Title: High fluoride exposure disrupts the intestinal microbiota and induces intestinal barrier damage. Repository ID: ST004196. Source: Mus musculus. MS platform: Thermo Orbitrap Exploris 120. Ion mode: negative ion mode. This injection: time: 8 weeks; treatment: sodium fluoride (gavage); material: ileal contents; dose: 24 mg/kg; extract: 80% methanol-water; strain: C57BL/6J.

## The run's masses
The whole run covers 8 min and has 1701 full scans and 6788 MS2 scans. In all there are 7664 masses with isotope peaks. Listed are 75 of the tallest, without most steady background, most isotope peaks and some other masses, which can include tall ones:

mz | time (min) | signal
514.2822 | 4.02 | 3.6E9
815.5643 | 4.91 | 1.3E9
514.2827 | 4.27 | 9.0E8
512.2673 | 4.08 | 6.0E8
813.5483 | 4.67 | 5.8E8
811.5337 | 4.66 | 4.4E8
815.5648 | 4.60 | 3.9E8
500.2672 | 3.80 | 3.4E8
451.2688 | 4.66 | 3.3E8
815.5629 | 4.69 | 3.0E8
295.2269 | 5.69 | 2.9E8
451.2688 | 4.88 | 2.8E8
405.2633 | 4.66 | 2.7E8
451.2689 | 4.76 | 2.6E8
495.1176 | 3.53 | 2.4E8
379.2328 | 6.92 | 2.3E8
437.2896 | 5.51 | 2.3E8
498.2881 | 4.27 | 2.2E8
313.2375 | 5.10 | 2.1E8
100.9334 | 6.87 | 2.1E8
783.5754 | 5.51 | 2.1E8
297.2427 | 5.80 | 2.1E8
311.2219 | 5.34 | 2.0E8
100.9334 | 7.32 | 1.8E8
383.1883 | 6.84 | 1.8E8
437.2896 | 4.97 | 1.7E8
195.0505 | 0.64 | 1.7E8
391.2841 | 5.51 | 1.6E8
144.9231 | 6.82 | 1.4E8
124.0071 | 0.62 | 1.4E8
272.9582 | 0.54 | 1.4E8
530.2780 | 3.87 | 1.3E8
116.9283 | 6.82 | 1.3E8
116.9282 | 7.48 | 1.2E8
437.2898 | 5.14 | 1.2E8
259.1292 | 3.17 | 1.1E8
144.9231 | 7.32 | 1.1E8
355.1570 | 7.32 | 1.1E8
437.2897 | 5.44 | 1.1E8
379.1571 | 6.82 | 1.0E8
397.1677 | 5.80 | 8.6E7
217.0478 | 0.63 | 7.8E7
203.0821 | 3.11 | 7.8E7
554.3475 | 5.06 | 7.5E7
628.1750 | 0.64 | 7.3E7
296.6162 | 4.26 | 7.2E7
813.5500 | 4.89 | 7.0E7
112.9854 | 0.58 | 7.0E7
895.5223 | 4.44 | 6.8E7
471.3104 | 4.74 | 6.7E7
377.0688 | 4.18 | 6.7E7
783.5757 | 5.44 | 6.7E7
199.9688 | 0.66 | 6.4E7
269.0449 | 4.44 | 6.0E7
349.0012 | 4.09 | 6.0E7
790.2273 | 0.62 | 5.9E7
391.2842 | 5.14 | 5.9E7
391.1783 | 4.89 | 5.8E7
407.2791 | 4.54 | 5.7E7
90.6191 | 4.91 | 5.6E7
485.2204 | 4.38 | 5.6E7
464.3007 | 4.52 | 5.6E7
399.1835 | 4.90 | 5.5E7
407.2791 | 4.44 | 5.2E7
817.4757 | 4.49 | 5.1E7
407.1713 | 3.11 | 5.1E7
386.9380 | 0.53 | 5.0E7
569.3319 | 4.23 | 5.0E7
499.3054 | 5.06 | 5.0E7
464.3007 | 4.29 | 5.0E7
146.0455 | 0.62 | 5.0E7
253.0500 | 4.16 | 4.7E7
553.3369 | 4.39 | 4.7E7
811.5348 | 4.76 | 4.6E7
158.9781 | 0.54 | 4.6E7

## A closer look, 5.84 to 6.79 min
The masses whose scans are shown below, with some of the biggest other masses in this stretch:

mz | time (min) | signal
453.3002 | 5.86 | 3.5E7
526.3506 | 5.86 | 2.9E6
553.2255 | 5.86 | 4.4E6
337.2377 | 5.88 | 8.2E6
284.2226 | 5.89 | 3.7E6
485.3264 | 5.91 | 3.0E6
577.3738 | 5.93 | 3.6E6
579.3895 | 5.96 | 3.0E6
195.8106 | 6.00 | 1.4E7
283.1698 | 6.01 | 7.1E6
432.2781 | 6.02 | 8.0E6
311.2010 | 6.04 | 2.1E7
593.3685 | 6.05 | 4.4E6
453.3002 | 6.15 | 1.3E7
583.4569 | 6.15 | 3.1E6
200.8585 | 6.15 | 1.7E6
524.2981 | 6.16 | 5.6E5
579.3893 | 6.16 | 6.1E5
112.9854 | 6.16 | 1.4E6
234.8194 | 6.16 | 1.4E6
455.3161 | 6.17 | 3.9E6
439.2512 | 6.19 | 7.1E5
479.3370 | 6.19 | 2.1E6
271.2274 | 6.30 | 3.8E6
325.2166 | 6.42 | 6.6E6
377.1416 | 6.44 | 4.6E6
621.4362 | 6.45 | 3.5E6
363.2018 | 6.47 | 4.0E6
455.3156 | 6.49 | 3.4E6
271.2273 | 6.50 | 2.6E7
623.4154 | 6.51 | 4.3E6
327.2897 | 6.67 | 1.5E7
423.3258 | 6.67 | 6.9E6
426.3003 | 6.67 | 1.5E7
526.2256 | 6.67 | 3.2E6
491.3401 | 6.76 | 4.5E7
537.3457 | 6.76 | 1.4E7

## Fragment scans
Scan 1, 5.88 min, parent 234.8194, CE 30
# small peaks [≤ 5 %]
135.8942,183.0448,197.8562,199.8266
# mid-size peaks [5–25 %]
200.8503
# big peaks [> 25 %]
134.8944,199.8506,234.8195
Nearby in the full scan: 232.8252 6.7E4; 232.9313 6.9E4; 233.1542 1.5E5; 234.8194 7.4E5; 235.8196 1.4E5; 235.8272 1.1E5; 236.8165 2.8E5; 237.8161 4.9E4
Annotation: Likely inorganic or metal-containing ion.

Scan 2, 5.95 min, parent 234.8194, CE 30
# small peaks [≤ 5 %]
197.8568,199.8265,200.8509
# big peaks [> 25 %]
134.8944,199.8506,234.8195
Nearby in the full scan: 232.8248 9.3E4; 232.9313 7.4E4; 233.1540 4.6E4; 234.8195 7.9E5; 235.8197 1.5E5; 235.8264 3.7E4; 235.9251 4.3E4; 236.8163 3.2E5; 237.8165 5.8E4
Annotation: Likely inorganic or metal-containing ion.

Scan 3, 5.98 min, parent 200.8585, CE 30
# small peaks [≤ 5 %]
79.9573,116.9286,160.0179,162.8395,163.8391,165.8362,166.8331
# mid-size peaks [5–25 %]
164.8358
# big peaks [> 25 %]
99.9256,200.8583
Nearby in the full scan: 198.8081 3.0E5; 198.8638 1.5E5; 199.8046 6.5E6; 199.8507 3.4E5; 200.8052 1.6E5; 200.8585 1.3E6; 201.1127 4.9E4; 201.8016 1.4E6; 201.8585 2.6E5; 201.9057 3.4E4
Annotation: Likely inorganic or metal-containing ion.

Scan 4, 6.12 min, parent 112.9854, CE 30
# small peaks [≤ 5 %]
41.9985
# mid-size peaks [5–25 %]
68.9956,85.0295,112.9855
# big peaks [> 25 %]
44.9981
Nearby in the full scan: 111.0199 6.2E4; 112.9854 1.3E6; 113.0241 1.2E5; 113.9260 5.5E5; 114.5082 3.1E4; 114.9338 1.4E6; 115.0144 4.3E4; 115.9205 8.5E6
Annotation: Ion formula probably C2F3O2-. Much of the strong signal is not assigned to this ion.

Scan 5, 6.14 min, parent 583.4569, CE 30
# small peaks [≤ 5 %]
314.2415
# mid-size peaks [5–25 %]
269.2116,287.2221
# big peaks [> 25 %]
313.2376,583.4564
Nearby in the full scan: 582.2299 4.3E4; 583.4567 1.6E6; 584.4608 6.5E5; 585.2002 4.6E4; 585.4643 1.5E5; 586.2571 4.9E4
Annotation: The ion is C34H63O7-.
Peak assignments:
269.2116 C16H29O3-
287.2221 C16H31O4-
313.2376 C18H33O4-
583.4564 precursor

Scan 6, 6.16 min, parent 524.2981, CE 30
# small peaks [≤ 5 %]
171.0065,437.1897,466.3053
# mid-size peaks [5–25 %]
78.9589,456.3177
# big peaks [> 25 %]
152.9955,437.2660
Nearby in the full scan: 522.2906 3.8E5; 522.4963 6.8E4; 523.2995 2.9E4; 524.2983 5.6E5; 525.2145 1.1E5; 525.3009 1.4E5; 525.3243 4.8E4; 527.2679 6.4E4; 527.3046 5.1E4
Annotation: Tentatively the lipid LPS 18:0 (C24H48NO9P, [M-H]-).
Peak assignments:
78.9589 O3P-
152.9955 C3H6O5P-
171.0065 C3H8O6P-
437.2660 C21H42O7P- (loss of C3H5NO2)

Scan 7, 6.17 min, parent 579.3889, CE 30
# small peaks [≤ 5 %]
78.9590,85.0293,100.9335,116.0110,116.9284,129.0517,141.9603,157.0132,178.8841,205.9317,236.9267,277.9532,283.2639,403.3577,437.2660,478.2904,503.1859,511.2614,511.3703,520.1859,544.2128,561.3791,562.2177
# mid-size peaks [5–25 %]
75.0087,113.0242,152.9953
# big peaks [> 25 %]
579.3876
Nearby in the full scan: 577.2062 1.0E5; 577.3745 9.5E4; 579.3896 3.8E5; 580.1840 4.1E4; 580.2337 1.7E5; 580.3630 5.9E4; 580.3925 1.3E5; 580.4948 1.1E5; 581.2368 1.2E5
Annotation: Ion formula probably C33H55O8-.

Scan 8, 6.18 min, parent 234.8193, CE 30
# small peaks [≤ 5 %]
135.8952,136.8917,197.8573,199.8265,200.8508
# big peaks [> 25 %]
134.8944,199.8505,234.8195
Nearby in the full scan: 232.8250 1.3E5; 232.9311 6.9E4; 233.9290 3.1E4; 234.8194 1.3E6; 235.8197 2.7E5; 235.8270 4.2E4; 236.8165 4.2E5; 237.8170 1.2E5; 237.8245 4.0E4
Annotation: Likely inorganic or metal-containing ion.

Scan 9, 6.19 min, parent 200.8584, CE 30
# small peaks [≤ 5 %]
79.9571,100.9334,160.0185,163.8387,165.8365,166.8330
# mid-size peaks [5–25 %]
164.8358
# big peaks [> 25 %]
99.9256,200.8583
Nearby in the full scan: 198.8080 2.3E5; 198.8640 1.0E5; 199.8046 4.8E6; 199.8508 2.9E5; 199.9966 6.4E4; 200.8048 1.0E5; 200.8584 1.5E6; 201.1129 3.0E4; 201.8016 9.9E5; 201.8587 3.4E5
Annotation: Likely inorganic or metal-containing ion.

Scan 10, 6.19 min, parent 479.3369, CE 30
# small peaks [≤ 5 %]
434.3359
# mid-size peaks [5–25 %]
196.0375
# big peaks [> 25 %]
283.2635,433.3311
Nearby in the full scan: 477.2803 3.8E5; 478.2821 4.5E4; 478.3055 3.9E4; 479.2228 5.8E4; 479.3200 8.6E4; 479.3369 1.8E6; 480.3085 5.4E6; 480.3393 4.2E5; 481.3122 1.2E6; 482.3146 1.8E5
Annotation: The ion is C28H47O6-.
Peak assignments:
283.2635 C18H35O2-
433.3311 C27H45O4- (loss of CH2O2)

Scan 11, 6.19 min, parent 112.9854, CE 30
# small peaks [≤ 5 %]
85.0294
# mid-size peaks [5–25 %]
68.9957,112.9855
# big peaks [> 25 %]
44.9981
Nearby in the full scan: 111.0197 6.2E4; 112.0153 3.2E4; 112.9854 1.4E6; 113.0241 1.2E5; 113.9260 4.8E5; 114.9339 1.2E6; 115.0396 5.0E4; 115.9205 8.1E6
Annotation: The ion is C2F3O2-. Much of the strong signal is not assigned to this ion.

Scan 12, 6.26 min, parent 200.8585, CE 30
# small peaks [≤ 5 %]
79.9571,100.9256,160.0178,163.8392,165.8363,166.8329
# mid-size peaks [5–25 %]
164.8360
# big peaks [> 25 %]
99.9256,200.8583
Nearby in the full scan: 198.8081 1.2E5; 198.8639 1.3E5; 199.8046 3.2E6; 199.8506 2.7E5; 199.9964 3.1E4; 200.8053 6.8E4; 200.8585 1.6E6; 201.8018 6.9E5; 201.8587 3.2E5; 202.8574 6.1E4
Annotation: Likely inorganic or metal-containing ion.

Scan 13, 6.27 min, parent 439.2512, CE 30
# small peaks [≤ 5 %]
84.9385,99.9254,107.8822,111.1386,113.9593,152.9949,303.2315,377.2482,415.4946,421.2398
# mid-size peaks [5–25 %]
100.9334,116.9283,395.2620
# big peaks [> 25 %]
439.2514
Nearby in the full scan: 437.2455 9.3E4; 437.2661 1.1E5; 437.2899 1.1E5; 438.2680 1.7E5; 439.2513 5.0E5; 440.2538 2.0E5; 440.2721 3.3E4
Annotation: Mass differences fit H2O to 421.2398, CO2 to 395.2620.

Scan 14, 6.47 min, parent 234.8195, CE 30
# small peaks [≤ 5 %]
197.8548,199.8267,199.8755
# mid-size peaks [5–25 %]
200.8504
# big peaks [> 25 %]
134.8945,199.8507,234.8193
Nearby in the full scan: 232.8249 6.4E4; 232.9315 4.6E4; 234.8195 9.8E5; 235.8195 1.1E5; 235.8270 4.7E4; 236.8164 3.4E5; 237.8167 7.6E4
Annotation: Likely inorganic or metal-containing ion.

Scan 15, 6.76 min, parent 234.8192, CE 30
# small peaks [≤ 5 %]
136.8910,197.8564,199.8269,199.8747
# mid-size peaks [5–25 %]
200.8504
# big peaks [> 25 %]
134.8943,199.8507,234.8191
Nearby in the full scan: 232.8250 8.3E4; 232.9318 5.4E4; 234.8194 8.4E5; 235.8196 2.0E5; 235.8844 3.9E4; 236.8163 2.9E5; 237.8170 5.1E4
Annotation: Likely inorganic or metal-containing ion.

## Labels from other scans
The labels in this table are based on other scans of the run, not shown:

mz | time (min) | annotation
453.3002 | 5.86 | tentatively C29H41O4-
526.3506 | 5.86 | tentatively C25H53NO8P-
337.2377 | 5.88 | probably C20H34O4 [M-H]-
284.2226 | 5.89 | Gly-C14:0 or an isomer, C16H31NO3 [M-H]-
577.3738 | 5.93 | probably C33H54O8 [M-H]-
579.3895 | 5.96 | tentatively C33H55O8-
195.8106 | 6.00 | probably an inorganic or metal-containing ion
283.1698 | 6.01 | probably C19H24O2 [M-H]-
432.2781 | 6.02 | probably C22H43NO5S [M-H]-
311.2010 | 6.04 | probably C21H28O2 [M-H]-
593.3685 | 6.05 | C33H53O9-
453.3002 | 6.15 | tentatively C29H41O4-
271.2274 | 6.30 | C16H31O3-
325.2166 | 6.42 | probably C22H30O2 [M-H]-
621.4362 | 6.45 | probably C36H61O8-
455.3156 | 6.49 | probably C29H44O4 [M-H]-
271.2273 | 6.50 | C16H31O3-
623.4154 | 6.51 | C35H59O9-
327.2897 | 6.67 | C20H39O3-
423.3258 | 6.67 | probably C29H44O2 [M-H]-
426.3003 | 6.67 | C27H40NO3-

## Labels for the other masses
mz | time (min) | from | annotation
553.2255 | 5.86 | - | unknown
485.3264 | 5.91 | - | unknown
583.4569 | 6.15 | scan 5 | C34H63O7-
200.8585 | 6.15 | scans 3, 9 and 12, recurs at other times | probably an inorganic or metal-containing ion (perhaps background, or a peak's tail)
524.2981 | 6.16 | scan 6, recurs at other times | tentatively LPS 18:0, C24H48NO9P [M-H]- (perhaps background, or a peak's tail)
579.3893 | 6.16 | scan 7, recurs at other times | tentatively C33H55O8- (perhaps background, or a peak's tail)
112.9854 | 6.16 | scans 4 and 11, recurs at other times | tentatively C2F3O2- (the spectrum may be mixed) (perhaps background, or a peak's tail)
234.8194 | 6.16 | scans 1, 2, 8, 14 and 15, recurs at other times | probably an inorganic or metal-containing ion (perhaps background, or a peak's tail)
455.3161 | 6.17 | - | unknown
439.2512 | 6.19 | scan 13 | unknown
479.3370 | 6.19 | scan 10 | C28H47O6-
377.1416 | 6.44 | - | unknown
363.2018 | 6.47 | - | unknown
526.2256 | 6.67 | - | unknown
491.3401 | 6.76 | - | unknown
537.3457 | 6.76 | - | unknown